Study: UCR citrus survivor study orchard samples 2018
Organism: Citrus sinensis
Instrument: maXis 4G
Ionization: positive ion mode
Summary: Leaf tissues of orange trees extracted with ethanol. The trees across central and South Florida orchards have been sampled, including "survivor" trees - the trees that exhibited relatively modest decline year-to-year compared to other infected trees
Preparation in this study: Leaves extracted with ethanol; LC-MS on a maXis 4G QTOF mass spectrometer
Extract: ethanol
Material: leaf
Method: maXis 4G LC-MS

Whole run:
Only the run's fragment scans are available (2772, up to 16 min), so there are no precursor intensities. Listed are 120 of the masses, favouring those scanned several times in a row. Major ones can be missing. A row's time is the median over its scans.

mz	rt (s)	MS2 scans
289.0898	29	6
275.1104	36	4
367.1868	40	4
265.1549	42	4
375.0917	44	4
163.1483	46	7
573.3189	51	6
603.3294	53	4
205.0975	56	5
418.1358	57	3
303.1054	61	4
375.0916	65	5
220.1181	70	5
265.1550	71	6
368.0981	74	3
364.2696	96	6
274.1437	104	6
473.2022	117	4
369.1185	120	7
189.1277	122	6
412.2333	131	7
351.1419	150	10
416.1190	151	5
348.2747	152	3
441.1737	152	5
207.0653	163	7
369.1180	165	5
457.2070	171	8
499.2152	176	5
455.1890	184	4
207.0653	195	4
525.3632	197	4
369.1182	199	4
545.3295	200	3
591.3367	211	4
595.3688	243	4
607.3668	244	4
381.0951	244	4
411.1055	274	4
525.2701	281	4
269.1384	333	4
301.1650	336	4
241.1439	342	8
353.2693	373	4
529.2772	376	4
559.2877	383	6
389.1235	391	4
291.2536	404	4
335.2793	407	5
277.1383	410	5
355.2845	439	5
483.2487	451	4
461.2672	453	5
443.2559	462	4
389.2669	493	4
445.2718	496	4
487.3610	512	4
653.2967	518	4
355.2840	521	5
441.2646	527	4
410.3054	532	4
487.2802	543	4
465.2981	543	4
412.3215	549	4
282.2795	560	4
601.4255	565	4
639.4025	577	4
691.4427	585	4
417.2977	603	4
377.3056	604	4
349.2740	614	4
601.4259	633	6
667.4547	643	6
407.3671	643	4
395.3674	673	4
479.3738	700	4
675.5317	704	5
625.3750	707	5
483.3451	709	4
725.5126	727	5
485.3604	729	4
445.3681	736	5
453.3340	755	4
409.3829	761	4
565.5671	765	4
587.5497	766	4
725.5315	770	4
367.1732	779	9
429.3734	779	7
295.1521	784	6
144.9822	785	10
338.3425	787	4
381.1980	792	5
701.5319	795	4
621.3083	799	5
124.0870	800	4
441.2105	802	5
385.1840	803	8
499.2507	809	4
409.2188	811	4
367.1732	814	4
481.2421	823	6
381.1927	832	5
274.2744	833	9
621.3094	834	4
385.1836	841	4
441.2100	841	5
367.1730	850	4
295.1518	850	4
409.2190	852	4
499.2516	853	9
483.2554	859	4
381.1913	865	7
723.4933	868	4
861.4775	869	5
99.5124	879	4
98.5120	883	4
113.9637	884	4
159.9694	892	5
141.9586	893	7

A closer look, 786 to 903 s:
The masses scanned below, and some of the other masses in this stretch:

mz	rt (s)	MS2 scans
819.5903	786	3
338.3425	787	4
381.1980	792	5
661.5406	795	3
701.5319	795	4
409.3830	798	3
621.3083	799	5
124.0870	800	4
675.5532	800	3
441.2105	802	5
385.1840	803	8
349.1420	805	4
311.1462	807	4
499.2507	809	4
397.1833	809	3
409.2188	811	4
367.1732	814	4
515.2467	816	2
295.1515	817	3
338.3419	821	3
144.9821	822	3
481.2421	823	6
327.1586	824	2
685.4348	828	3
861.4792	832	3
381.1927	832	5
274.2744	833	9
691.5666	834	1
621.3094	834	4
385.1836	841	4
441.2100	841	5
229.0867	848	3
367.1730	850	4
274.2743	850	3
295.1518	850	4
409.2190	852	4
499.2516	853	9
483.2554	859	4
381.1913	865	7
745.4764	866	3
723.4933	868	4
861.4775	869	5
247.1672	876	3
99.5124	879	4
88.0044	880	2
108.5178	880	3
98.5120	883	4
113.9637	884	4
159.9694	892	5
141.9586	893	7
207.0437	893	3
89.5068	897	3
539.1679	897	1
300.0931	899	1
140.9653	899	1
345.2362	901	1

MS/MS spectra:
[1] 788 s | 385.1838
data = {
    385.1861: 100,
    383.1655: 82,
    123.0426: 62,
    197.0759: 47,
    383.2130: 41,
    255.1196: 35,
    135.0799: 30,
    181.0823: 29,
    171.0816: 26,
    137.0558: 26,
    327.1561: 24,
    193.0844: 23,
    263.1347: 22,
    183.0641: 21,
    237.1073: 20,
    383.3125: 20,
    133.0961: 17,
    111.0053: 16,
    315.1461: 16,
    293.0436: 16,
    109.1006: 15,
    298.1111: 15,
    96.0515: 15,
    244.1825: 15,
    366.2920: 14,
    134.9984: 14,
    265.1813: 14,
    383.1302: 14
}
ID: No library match. No confident formula. Small ions: 109.1006 C8H13+.

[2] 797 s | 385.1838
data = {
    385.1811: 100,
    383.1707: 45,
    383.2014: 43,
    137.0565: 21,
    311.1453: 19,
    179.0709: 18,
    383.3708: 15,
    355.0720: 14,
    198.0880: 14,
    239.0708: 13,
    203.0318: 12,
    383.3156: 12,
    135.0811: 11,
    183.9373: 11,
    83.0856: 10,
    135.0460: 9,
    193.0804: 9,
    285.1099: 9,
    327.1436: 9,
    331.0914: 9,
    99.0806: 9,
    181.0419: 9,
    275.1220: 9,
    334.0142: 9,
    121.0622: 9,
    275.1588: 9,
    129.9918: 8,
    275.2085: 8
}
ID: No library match. No confident formula. Small ions: 99.0806 C6H11O+, 83.0856 C6H11+.

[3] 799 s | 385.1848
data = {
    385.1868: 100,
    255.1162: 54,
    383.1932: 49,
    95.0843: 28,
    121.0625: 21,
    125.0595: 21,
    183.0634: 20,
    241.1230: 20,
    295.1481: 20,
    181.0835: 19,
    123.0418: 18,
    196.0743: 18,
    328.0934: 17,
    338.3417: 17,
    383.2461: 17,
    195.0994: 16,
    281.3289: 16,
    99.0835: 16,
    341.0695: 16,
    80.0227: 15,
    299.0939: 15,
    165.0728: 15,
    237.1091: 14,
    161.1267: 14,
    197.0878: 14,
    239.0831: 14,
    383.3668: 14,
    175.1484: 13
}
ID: Tentative composition C19H29O8+. This scan alone may not settle the call. Much of the strong signal is not assigned to this ion.

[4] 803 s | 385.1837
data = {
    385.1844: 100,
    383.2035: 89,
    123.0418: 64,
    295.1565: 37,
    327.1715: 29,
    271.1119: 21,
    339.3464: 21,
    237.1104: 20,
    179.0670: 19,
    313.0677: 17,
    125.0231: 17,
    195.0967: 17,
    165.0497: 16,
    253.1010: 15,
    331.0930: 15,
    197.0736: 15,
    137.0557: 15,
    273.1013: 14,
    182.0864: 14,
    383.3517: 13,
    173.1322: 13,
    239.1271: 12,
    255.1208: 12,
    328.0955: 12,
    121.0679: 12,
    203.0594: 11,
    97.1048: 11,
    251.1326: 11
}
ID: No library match. No confident formula. Small ions: 173.1322 C13H17+, 125.0231 C6H5O3+.

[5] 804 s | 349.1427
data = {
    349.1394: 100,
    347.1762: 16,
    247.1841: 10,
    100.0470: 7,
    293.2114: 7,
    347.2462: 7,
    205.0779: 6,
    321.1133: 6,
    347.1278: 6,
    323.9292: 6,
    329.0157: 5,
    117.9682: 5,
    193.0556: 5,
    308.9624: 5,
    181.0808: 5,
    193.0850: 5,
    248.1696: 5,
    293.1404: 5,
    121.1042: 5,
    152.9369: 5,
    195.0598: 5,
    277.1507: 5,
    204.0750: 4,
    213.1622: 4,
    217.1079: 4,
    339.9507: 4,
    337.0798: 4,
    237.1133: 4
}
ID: Tentative composition C20H22NaO4+. Another ion of the same compound would help confirm this.

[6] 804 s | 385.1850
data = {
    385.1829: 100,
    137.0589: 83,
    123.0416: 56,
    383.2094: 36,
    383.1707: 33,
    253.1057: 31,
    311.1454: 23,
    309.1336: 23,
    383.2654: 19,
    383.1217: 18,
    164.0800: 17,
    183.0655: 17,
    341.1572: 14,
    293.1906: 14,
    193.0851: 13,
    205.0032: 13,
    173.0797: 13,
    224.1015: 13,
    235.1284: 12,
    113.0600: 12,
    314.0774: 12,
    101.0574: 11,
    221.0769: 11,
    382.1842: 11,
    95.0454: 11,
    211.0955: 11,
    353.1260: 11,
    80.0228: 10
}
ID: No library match. No confident formula. Small ions: 113.0600 C6H9O2+.

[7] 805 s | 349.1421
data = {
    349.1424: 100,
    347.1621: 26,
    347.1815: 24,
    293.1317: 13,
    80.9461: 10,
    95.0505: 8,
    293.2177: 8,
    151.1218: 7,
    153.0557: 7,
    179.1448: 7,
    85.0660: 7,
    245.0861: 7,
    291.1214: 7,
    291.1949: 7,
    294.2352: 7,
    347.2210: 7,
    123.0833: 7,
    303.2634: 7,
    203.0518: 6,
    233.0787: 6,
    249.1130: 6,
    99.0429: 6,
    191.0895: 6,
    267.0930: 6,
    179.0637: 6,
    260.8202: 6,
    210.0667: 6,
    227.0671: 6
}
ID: The ion is C20H22NaO4+. Another ion of the same compound would help confirm this.

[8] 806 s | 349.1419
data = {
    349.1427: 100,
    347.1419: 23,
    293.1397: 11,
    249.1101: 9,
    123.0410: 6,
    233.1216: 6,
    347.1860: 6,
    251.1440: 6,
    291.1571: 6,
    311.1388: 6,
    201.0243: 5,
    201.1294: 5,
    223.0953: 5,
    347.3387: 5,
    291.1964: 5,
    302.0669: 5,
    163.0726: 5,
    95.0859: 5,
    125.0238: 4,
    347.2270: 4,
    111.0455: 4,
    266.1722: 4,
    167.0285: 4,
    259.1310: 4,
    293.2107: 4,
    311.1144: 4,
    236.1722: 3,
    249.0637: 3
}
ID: Tentative composition C20H22NaO4+. Another ion of the same compound would help confirm this.

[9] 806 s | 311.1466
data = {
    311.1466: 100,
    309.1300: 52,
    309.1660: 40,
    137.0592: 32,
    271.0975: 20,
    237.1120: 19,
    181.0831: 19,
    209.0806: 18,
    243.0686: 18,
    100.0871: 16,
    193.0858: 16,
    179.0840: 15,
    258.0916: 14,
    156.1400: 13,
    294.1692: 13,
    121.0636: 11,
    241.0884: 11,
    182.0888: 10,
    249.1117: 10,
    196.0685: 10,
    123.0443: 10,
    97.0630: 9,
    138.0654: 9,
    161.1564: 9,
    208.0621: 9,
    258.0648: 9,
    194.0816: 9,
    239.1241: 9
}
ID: Tentative composition C14H24NaO6+. This scan alone may not settle the call.

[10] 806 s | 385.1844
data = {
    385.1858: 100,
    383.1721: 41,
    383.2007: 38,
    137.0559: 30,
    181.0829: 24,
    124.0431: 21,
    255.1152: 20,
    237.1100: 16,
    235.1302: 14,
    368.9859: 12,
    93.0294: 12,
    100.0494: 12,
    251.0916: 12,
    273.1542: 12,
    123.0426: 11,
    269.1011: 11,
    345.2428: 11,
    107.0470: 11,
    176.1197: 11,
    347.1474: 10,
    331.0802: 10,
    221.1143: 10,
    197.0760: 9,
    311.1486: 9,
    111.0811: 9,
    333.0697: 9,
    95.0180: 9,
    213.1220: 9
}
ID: Tentative composition C19H29O8+. This scan alone may not settle the call.

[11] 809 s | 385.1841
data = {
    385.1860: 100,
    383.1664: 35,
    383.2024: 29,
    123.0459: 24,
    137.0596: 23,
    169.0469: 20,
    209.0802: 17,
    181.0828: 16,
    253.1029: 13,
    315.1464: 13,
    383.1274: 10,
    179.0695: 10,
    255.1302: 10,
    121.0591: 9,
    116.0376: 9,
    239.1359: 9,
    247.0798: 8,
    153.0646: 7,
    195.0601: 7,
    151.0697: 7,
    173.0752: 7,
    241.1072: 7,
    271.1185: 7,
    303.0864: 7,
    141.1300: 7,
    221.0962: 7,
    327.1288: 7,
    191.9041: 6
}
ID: Tentative composition C19H29O8+. This scan alone may not settle the call.

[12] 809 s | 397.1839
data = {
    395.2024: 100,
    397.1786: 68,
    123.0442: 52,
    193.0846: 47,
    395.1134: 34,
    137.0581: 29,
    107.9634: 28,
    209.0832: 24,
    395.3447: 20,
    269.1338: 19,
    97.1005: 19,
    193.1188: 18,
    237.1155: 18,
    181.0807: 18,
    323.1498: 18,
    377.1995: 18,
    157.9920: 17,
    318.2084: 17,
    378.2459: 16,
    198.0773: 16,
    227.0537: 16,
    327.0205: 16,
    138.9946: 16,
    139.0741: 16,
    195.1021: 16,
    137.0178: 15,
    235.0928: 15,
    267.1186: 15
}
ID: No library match. No confident formula. Small ions: 123.0442 C7H7O2+, 97.1005 C7H13+.

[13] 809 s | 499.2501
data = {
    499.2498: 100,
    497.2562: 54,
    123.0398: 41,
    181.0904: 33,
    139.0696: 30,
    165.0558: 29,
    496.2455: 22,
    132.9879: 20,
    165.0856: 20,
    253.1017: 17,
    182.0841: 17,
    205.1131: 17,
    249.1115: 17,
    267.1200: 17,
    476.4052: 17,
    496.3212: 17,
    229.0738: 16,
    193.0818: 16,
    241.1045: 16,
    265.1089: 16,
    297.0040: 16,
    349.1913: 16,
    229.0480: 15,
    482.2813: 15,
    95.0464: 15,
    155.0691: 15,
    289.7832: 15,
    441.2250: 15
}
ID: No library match. No confident formula.

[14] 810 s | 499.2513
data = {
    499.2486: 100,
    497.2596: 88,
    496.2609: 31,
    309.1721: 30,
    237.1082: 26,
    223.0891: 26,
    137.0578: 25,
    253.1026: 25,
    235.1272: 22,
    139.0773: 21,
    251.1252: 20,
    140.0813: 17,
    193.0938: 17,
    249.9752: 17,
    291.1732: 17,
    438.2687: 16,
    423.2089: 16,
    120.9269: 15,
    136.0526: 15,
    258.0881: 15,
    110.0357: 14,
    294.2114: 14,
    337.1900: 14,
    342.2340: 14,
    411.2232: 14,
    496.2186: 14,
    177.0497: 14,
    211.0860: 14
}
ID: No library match. No confident formula. Small ions: 140.0813 C6H10N3O+.

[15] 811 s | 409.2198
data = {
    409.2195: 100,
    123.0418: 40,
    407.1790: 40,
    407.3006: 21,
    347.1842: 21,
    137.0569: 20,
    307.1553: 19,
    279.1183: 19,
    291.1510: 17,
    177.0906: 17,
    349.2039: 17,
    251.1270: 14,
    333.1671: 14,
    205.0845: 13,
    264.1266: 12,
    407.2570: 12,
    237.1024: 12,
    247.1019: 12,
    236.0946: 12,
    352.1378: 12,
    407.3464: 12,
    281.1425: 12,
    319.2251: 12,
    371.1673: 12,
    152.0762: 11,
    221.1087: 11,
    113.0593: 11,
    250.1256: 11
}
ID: Tentative composition C20H34NaO7+.

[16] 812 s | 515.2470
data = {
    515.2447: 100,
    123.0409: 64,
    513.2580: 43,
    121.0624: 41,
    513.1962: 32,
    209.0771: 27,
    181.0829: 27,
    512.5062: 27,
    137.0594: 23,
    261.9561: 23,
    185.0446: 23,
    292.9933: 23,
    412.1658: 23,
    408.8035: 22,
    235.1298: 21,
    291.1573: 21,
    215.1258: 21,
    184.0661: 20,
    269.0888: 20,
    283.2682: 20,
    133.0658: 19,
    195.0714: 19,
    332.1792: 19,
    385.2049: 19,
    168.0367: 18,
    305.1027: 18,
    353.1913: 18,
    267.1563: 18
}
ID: Tentative composition C21H35N6O9+. The call may need more than this one scan. Estimated probability 0.76.
Peak assignments:
  m/z 137.0594 C8H9O2+
  m/z 181.0829 C6H9N6O+
  m/z 185.0446 C8H9O5+
  m/z 195.0714 C4H11N4O5+
  m/z 215.1258 C7H15N6O2+
  m/z 235.1298 C10H15N6O+
  m/z 267.1563 C11H19N6O2+
  m/z 269.0888 C10H13N4O5+
  m/z 305.1027 C16H17O6+
  m/z 332.1792 C12H24N6O5+•
  m/z 353.1913 C14H29N2O8+
  m/z 385.2049 C12H29N6O8+
  m/z 515.2447 C21H35N6O9+ precursor

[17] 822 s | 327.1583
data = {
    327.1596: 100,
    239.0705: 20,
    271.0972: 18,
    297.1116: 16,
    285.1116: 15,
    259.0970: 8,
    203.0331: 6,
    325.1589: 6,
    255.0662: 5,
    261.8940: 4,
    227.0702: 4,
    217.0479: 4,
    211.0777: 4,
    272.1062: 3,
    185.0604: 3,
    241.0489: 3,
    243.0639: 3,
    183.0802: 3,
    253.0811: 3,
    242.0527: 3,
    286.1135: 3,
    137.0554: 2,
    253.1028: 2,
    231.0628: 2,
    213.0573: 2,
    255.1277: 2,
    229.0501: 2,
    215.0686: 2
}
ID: Likely formula C20H22O4 ([M+H]+, ion C20H23O4+). Estimated probability 0.97.
Peak assignments:
  m/z 183.0802 C13H11O+
  m/z 185.0604 C12H9O2+
  m/z 203.0331 C11H7O4+
  m/z 227.0702 C14H11O3+
  m/z 229.0501 C13H9O4+
  m/z 239.0705 C15H11O3+
  m/z 241.0489 C14H9O4+
  m/z 259.0970 C15H15O4+
  m/z 271.0972 C16H15O4+
  m/z 285.1116 C17H17O4+
  m/z 297.1116 C18H17O4+
  m/z 327.1596 C20H23O4+ precursor
Ranked candidates for C20H22O4 [M+H]+:
  29% Dentatin, C=CC(C)(C)c1c2c(c(OC)c3ccc(=O)oc13)C=CC(C)(C)O2
  17% C=CC(C)(C)c1c(OC)c2c(c3ccc(=O)oc13)OC(C)(C)C=C2
  54% other

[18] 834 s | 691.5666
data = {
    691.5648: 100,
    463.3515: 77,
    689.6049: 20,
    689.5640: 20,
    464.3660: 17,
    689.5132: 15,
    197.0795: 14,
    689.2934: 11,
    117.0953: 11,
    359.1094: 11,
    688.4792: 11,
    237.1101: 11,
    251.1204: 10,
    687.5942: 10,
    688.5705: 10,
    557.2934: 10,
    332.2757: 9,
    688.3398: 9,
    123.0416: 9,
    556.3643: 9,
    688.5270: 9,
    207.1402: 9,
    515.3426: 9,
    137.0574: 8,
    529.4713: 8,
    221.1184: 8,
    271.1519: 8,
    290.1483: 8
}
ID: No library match. No confident formula.

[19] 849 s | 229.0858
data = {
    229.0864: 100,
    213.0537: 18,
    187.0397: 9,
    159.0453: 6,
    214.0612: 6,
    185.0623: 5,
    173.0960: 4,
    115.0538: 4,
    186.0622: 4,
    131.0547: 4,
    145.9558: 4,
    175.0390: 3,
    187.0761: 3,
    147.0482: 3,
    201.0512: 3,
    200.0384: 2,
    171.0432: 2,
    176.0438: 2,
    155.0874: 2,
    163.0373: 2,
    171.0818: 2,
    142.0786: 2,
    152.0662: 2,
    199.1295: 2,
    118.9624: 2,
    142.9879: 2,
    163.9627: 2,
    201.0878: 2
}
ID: The ion is C14H13O3+. Estimated probability 1.00.
Peak assignments:
  m/z 115.0538 C9H7+
  m/z 171.0432 C11H7O2+
  m/z 173.0960 C12H13O+
  m/z 175.0390 C10H7O3+
  m/z 187.0397 C11H7O3+
  m/z 187.0761 C12H11O2+
  m/z 213.0537 C13H9O3+
  m/z 229.0864 C14H13O3+ precursor
Ranked candidates for C14H12O3 [M+H]+:
  18% Seselin, CC1(C)C=Cc2c(ccc3ccc(=O)oc23)O1
  13% 7,7-dimethylfuro[3,2-g]chromene-2-carbaldehyde, CC1(C)C=Cc2cc3cc(C=O)oc3cc2O1
  7% angenomalin, C=C(C)C1Cc2c(ccc3ccc(=O)oc23)O1
  62% other

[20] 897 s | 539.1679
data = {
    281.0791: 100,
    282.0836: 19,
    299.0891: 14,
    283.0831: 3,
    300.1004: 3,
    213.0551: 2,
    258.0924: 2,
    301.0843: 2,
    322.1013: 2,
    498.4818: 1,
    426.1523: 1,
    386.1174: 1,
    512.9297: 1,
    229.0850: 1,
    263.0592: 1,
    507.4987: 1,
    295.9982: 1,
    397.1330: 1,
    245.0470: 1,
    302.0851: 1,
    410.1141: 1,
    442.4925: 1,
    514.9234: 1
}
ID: The ion is C30H28NaO8+. Estimated probability 0.99.
Peak assignments:
  m/z 281.0791 C15H14NaO4+
  m/z 299.0891 C15H16NaO5+

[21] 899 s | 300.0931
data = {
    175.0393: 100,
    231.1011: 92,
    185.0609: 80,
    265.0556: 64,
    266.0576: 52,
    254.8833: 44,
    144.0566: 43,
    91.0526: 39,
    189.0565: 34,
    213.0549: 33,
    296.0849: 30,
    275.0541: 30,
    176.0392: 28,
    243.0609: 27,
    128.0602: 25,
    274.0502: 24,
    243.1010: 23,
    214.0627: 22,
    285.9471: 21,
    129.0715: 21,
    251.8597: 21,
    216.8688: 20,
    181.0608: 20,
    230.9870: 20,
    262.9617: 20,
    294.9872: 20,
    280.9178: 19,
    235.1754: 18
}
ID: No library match. No confident formula. Mass differences fit H2O + NH3 to 265.0556.

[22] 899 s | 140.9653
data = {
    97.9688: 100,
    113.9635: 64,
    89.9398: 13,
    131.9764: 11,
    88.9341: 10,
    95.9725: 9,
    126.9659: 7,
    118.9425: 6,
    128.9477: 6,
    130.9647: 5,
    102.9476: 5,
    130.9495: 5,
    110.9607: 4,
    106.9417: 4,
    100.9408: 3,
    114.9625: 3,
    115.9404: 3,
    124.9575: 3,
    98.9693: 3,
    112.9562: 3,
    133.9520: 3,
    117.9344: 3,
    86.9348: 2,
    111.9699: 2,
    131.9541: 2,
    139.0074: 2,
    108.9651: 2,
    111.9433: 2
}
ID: Likely inorganic or metal-containing ion. Estimated probability 0.65.

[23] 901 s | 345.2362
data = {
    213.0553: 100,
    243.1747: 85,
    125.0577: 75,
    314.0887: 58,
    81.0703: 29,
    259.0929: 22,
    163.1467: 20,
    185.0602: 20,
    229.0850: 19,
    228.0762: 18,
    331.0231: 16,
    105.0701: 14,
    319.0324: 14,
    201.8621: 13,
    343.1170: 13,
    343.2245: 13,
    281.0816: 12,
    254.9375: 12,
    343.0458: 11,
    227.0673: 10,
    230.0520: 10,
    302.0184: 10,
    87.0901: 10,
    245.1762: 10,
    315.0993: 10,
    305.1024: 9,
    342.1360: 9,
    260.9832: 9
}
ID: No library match. No confident formula. Small ions: 105.0701 C8H9+, 81.0703 C6H9+.

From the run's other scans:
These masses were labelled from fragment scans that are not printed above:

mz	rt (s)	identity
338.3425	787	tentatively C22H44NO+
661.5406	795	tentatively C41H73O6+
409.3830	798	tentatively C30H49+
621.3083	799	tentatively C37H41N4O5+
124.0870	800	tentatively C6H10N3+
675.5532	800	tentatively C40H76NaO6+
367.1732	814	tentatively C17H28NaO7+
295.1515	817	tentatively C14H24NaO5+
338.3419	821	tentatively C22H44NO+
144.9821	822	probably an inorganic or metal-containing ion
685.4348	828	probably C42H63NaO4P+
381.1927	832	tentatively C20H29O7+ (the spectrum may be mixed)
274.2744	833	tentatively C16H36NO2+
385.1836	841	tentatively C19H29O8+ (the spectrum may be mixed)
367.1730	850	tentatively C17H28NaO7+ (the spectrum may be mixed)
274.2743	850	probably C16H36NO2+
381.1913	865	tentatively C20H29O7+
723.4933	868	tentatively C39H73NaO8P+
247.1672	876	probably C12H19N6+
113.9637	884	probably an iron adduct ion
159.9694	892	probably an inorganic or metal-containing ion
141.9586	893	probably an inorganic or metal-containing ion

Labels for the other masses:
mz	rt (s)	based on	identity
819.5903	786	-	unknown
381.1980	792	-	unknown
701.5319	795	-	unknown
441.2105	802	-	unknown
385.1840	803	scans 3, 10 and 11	tentatively C19H29O8+ (the spectrum may be mixed)
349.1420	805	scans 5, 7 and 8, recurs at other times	tentatively C20H22NaO4+ (perhaps background, or a peak's tail)
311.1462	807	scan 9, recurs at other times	tentatively C14H24NaO6+ (perhaps background, or a peak's tail)
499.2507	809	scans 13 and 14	unknown
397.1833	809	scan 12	unknown
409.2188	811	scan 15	tentatively C20H34NaO7+
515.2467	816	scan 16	tentatively C21H35N6O9+
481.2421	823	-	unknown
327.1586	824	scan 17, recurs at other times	probably C20H22O4 [M+H]+ (perhaps background, or a peak's tail)
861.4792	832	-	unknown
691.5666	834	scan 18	unknown
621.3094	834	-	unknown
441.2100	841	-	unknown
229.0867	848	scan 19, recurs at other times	C14H13O3+ (perhaps background, or a peak's tail)
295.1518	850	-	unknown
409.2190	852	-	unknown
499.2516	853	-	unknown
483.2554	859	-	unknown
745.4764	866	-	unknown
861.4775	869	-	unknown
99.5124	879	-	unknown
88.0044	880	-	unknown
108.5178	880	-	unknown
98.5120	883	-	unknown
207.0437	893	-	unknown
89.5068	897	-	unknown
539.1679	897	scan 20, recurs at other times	C30H28NaO8+ (perhaps background, or a peak's tail)
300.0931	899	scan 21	unknown
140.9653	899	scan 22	probably an inorganic or metal-containing ion
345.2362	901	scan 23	unknown